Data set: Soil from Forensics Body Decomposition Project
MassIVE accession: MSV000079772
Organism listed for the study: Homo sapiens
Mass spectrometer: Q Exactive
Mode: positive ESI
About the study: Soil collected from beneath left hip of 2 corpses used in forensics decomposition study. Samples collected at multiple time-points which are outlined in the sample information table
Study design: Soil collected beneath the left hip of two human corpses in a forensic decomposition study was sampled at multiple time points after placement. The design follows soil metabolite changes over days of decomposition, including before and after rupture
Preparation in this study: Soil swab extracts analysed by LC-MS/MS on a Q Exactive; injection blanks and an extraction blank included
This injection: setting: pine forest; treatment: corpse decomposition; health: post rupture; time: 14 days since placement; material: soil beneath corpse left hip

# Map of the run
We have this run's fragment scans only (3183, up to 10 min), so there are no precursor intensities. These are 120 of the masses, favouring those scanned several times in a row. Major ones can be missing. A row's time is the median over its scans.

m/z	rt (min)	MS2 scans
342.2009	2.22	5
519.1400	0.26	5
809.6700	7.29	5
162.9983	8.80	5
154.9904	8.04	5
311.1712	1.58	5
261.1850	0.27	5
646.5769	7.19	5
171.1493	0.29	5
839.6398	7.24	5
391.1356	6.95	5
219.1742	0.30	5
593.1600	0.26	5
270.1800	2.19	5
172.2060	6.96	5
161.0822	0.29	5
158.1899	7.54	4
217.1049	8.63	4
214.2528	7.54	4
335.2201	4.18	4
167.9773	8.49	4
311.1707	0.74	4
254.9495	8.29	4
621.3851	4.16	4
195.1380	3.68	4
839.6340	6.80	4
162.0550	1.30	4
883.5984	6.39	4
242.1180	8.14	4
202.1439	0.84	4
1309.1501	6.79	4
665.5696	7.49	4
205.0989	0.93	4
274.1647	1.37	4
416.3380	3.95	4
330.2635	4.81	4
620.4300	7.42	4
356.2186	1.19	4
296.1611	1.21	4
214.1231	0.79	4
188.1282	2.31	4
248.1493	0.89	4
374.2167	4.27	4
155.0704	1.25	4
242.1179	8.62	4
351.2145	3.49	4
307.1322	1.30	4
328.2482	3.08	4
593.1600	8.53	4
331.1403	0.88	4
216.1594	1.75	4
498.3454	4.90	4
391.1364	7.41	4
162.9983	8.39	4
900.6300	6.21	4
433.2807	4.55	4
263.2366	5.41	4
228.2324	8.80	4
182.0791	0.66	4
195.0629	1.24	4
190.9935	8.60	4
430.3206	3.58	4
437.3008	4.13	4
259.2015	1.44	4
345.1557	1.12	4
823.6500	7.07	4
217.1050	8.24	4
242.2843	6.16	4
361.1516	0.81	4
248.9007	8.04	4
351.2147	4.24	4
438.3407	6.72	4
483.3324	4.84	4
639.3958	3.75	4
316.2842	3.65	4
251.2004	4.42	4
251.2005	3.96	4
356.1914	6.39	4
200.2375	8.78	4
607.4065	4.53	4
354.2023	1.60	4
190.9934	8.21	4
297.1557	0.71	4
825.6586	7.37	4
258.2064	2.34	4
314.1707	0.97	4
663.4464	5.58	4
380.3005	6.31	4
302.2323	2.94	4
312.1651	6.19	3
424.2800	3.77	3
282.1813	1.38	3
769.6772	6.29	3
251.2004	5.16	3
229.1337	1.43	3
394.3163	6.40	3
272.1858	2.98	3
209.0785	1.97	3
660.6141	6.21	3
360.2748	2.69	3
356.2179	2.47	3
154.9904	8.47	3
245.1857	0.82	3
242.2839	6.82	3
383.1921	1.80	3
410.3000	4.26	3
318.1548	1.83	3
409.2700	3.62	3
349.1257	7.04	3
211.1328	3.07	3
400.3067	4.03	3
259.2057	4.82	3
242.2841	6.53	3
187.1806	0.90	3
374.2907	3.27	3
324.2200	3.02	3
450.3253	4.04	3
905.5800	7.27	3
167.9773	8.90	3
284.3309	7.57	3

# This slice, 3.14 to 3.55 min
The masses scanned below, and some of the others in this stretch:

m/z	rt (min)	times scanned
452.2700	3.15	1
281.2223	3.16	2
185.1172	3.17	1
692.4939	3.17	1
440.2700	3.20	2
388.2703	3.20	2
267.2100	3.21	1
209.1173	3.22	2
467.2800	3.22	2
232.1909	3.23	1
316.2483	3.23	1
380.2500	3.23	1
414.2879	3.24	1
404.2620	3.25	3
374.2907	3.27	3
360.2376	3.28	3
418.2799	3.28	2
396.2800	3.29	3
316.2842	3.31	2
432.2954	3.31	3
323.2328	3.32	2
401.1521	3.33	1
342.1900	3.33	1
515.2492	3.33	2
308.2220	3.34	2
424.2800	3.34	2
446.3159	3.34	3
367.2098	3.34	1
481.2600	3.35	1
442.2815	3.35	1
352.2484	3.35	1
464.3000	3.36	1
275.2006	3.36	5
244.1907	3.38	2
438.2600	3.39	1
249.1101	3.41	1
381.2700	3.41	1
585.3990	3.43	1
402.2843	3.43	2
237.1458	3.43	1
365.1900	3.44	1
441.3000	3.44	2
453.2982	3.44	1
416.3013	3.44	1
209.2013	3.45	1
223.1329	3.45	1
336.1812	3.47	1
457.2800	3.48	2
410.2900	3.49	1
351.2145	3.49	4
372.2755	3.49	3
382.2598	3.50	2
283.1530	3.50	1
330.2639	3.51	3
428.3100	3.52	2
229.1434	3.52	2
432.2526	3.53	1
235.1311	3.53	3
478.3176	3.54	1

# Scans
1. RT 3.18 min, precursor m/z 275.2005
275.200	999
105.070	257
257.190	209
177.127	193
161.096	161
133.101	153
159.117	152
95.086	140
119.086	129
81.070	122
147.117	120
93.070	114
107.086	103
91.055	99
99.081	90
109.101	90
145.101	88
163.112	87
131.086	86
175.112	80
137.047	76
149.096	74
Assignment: Precursor ion composition C18H27O2+; no structure assigned.
Annotated peaks: 275.200 C18H27O2+ (precursor) | 257.190 C18H25O+ | 177.127 C12H17O+ | 175.112 C12H15O+ | 163.112 C11H15O+ | 161.096 C11H13O+ | 159.117 C12H15+ | 149.096 C10H13O+ | 147.117 C11H15+ | 145.101 C11H13+ | 131.086 C10H11+ | 119.086 C9H11+ | 109.101 C8H13+ | 107.086 C8H11+ | 105.070 C8H9+ | 99.081 C6H11O+ | 95.086 C7H11+ | 93.070 C7H9+ | 91.055 C7H7+ | 81.070 C6H9+

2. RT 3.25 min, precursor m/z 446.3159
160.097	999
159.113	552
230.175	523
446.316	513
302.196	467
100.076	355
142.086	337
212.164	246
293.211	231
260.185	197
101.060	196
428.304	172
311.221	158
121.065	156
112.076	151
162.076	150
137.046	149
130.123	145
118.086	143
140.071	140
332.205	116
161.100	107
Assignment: Low-mass fragments fit 160.097 C7H14NO3+, 159.113 C7H15N2O2+, 142.086 C7H12NO2+, 140.071 C7H10NO2+, 137.046 C5H5N4O+, 130.123 C7H16NO+, 121.065 C8H9O+, 118.086 C5H12NO2+, 112.076 C6H10NO+, 101.060 C5H9O2+, 100.076 C5H10NO+.

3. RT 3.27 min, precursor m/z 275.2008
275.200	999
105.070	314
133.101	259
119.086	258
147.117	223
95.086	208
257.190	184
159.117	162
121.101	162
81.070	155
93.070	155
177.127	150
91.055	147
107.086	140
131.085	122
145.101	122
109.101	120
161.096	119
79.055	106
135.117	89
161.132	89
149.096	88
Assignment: Composition C18H27O2+; not identified further. Confidence 1.00. Class: Fatty Acyls. Possibly formed in the source.
Annotated peaks: 275.200 C18H27O2+ (precursor) | 257.190 C18H25O+ | 177.127 C12H17O+ | 161.132 C12H17+ | 161.096 C11H13O+ | 159.117 C12H15+ | 149.096 C10H13O+ | 147.117 C11H15+ | 145.101 C11H13+ | 135.117 C10H15+ | 131.085 C10H11+ | 119.086 C9H11+ | 109.101 C8H13+ | 107.086 C8H11+ | 105.070 C8H9+ | 95.086 C7H11+ | 93.070 C7H9+ | 91.055 C7H7+ | 81.070 C6H9+ | 79.055 C6H7+

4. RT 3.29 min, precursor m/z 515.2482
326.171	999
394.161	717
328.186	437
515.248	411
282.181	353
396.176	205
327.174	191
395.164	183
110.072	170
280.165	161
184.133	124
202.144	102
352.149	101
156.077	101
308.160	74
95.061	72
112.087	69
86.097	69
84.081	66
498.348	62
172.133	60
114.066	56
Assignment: Low-mass fragments fit 156.077 C6H10N3O2+, 114.066 C4H8N3O+, 112.087 C5H10N3+, 110.072 C5H8N3+, 95.061 C5H7N2+, 86.097 C5H12N+, 84.081 C5H10N+. Commonly read as 110.072 (histidine immonium), though other structures fit.

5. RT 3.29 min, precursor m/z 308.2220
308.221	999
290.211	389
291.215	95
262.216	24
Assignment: C18H30NO3+; most likely C18H29NO3 as [M+H]+. No structure assigned. Confidence 0.99.
Annotated peaks: 308.221 C18H30NO3+ (precursor) | 290.211 C18H28NO2+ | 262.216 C17H28NO+
Candidates for C18H29NO3 [M+H]+, with the chance of each: 1-hydroxy-12-(5-hydroxy-6-methylpyridin-2-yl)dodecan-6-one, Cc1nc(CCCCCCC(=O)CCCCCO)ccc1O, p=0.06 | 12-(4-hydroxyanilino)dodecanoic acid, O=C(O)CCCCCCCCCCCNc1ccc(O)cc1, p=0.04 | O=C(O)CC1(CN2CC3(CCCCC3)CC2=O)CCCCC1, p=0.03 | something else, p=0.87

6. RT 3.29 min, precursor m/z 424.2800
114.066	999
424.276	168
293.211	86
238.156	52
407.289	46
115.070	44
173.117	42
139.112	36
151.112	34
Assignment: Tentative composition C22H38N3O5+. Confidence 0.55.
Annotated peaks: 424.276 C22H38N3O5+ (precursor) | 293.211 C18H29O3+ | 238.156 C12H20N3O2+ | 173.117 C9H17O3+ | 114.066 C4H8N3O+

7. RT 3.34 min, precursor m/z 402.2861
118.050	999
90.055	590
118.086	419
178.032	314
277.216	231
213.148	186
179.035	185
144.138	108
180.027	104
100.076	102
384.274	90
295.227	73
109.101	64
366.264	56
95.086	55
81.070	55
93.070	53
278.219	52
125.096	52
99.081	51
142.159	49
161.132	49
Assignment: Formula candidates: C21H40NO6+ 0.70. The first would be C21H39NO6 as [M+H]+. Assuming C21H40NO6+: assigned product ions: 384.274 C21H38NO5+, 366.264 C21H36NO4+, 295.227 C18H31O3+, 277.216 C18H29O2+, 213.148 C12H21O3+, 161.132 C12H17+, 144.138 C8H18NO+, 142.159 C9H20N+, 118.086 C5H12NO2+, 118.050 C4H8NO3+, 109.101 C8H13+, 100.076 C5H10NO+, 99.081 C6H11O+, 95.086 C7H11+, 93.070 C7H9+, 90.055 C3H8NO2+, 81.070 C6H9+.

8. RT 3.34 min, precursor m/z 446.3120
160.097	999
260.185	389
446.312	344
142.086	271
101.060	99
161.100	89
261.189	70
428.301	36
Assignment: Formula candidates: C23H44NO7+ 0.85. The first would be C23H43NO7 as [M+H]+. Assuming C23H44NO7+: peaks explained: 260.185 C13H26NO4+, 160.097 C7H14NO3+, 142.086 C7H12NO2+, 101.060 C5H9O2+.

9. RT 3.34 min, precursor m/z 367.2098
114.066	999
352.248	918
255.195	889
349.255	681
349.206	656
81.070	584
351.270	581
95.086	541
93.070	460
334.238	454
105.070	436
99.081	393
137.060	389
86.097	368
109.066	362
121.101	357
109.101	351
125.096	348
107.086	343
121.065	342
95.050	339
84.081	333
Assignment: Low-mass fragments fit 121.065 C8H9O+, 114.066 C4H8N3O+, 109.101 C8H13+, 107.086 C8H11+, 105.070 C8H9+, 99.081 C6H11O+, 95.086 C7H11+, 95.050 C6H7O+, 93.070 C7H9+, 86.097 C5H12N+, 84.081 C5H10N+, 81.070 C6H9+. Commonly read as 86.097 (leucine or isoleucine immonium), 84.081 (lysine or pipecolate immonium), though other structures fit.

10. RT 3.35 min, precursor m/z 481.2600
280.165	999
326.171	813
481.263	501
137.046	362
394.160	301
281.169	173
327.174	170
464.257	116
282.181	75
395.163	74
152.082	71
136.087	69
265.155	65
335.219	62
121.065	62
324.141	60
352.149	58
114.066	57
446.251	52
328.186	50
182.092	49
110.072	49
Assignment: Low-mass fragments fit 152.082 C7H10N3O+, 137.046 C5H5N4O+, 136.087 C7H10N3+, 121.065 C8H9O+, 114.066 C4H8N3O+.

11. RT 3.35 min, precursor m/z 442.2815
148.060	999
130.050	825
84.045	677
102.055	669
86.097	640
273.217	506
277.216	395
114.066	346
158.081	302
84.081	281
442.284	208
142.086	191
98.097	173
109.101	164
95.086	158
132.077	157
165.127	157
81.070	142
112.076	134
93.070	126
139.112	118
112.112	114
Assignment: C23H40NO7+; most likely C23H39NO7 as [M+H]+. No structure assigned. Confidence 0.76.
Annotated peaks: 442.284 C23H40NO7+ (precursor) | 277.216 C18H29O2+ | 165.127 C11H17O+ | 158.081 C7H12NO3+ | 148.060 C5H10NO4+ | 142.086 C7H12NO2+ | 139.112 C9H15O+ | 130.050 C5H8NO3+ | 112.112 C7H14N+ | 112.076 C6H10NO+ | 109.101 C8H13+ | 102.055 C4H8NO2+ | 98.097 C6H12N+ | 95.086 C7H11+ | 93.070 C7H9+ | 86.097 C5H12N+ | 84.081 C5H10N+ | 84.045 C4H6NO+ | 81.070 C6H9+

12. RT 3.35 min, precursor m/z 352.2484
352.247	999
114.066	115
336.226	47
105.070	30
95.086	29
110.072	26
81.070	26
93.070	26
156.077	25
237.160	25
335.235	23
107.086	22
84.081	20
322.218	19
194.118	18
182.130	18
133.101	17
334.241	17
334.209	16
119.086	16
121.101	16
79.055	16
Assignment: Tentative composition C20H34NO4+. Confidence 0.83.
Annotated peaks: 352.247 C20H34NO4+ (precursor) | 194.118 C11H16NO2+ | 119.086 C9H11+ | 107.086 C8H11+ | 105.070 C8H9+ | 95.086 C7H11+ | 93.070 C7H9+ | 84.081 C5H10N+ | 81.070 C6H9+ | 79.055 C6H7+

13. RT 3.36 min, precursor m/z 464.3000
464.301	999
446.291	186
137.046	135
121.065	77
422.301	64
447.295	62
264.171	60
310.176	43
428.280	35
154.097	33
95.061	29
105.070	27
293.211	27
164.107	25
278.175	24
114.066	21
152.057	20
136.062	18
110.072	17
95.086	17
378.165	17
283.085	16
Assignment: Neutral losses: H2O to 446.291, 2 H2O to 428.280. Low-mass fragments fit 154.097 C7H12N3O+, 137.046 C5H5N4O+, 136.062 C5H6N5+, 121.065 C8H9O+, 114.066 C4H8N3O+, 110.072 C5H8N3+, 105.070 C8H9+, 95.086 C7H11+, 95.061 C5H7N2+.

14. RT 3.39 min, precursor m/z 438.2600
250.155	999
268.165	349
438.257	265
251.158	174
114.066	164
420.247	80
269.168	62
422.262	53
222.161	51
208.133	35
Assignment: Formula candidates: C22H36N3O6+ 0.48. Low-mass fragments fit 114.066 C4H8N3O+.

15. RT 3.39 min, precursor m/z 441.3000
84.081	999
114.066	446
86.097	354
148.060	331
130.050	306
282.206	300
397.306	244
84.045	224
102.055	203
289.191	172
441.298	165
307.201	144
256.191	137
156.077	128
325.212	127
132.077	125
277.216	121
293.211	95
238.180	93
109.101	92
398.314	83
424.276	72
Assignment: Low-mass fragments fit 156.077 C6H10N3O2+, 130.050 C5H8NO3+, 114.066 C4H8N3O+, 109.101 C8H13+, 102.055 C4H8NO2+, 86.097 C5H12N+, 84.081 C5H10N+, 84.045 C4H6NO+. Commonly read as 86.097 (leucine or isoleucine immonium), 84.081 (lysine or pipecolate immonium), 84.045 (glutamate or glutamine fragment), though other structures fit.

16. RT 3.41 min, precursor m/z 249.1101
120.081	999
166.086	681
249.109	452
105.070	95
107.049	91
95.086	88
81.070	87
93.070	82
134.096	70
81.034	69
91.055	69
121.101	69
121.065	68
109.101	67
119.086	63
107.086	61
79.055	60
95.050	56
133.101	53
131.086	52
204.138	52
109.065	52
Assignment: Low-mass fragments fit 121.065 C8H9O+, 120.081 C8H10N+, 119.086 C9H11+, 109.101 C8H13+, 109.065 C7H9O+, 107.086 C8H11+, 107.049 C7H7O+, 105.070 C8H9+, 95.086 C7H11+, 95.050 C6H7O+, 93.070 C7H9+, 91.055 C7H7+, 81.070 C6H9+, 81.034 C5H5O+, 79.055 C6H7+. Commonly read as 120.081 (phenylalanine immonium), though other structures fit.

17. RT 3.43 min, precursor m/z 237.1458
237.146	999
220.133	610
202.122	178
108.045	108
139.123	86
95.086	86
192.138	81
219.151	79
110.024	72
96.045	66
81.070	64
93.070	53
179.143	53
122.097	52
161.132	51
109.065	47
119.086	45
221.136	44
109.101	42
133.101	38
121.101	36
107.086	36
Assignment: Tentative composition C12H22NaO3+. This spectrum alone may not be enough to confirm it.

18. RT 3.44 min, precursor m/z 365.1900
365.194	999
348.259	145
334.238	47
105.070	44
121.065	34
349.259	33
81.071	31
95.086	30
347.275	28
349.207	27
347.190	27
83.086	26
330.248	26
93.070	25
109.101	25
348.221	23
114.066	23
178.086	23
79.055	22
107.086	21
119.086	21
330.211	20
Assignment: Low-mass fragments fit 121.065 C8H9O+, 119.086 C9H11+, 114.066 C4H8N3O+, 109.101 C8H13+, 107.086 C8H11+, 105.070 C8H9+, 95.086 C7H11+, 93.070 C7H9+, 83.086 C6H11+, 81.071 C6H9+, 79.055 C6H7+.

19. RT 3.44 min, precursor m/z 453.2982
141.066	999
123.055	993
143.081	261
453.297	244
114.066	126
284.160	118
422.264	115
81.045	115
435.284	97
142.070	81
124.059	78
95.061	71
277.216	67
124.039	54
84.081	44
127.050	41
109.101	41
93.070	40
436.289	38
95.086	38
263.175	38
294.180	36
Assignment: Low-mass fragments fit 143.081 C6H11N2O2+, 141.066 C6H9N2O2+, 124.039 C6H6NO2+, 123.055 C6H7N2O+, 114.066 C4H8N3O+, 95.061 C5H7N2+, 81.045 C4H5N2+.

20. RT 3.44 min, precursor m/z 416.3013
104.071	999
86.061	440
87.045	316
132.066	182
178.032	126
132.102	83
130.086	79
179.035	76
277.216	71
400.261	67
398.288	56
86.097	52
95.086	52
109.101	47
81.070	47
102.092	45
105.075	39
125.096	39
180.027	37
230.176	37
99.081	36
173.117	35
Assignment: C22H42NO6+; most likely C22H41NO6 as [M+H]+. No structure assigned. Confidence 0.70.
Annotated peaks: 132.102 C6H14NO2+ | 132.066 C5H10NO3+ | 130.086 C6H12NO2+ | 109.101 C8H13+ | 104.071 C4H10NO2+ | 102.092 C5H12NO+ | 95.086 C7H11+ | 87.045 C4H7O2+ | 86.097 C5H12N+ | 86.061 C4H8NO+ | 81.070 C6H9+

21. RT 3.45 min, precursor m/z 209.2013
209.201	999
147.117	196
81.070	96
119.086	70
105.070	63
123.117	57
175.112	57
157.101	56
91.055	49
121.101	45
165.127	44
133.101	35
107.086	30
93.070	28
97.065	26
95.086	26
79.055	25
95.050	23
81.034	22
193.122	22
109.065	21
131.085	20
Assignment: Tentative composition C13H25N2+.

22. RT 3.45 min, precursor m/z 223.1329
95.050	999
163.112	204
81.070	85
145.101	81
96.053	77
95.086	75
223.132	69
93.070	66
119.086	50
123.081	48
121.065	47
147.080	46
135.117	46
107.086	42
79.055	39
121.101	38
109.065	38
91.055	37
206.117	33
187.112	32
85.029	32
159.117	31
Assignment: Composition C13H19O3+; not identified further. Confidence 0.99.
Annotated peaks: 223.132 C13H19O3+ (precursor) | 163.112 C11H15O+ | 147.080 C10H11O+ | 145.101 C11H13+ | 135.117 C10H15+ | 123.081 C8H11O+ | 121.065 C8H9O+ | 119.086 C9H11+ | 107.086 C8H11+ | 95.086 C7H11+ | 95.050 C6H7O+ | 93.070 C7H9+ | 81.070 C6H9+

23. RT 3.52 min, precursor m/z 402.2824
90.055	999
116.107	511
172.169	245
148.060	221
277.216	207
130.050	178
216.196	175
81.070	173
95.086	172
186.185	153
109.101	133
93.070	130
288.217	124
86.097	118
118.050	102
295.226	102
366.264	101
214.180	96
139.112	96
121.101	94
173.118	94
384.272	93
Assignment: Low-mass fragments fit 173.118 C9H17O3+, 139.112 C9H15O+, 130.050 C5H8NO3+, 118.050 C4H8NO3+, 116.107 C6H14NO+, 109.101 C8H13+, 95.086 C7H11+, 93.070 C7H9+, 90.055 C3H8NO2+, 86.097 C5H12N+, 81.070 C6H9+.

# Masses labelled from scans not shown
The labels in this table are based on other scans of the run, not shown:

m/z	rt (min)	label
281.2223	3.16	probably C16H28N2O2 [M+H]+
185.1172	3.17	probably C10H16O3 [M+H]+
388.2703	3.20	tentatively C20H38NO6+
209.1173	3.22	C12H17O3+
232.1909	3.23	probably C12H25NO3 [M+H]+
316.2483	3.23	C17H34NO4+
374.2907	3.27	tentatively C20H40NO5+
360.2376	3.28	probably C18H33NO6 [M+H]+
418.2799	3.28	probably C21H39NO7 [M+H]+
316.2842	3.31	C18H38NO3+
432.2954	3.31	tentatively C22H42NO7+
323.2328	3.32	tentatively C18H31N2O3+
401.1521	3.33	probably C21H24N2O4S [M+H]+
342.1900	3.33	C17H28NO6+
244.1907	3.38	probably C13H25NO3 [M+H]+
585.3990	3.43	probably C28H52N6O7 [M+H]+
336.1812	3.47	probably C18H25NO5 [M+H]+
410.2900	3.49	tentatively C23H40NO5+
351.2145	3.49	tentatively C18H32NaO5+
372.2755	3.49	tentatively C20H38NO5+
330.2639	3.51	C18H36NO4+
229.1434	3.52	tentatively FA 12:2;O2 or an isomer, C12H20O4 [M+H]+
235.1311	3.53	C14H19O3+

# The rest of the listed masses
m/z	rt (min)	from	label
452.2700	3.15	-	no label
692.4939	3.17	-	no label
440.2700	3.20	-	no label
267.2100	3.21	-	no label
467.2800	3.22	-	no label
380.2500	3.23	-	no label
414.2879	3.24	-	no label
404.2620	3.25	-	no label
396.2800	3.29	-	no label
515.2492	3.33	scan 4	no label
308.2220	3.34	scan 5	probably C18H29NO3 [M+H]+
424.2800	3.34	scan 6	tentatively C22H38N3O5+
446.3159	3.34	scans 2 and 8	no label
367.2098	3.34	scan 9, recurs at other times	no label (perhaps background, or a peak's tail)
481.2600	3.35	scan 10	no label
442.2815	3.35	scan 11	probably C23H39NO7 [M+H]+
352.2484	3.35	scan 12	tentatively C20H34NO4+
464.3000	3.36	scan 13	no label
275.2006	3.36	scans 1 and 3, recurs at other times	C18H27O2+ (perhaps background, or a peak's tail)
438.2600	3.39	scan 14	no label
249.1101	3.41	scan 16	no label
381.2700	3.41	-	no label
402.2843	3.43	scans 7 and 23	no label
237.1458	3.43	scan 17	tentatively C12H22NaO3+
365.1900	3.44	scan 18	no label
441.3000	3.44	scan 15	no label
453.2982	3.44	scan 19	no label
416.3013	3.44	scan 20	probably C22H41NO6 [M+H]+
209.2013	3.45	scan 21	tentatively C13H25N2+
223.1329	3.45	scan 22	C13H19O3+
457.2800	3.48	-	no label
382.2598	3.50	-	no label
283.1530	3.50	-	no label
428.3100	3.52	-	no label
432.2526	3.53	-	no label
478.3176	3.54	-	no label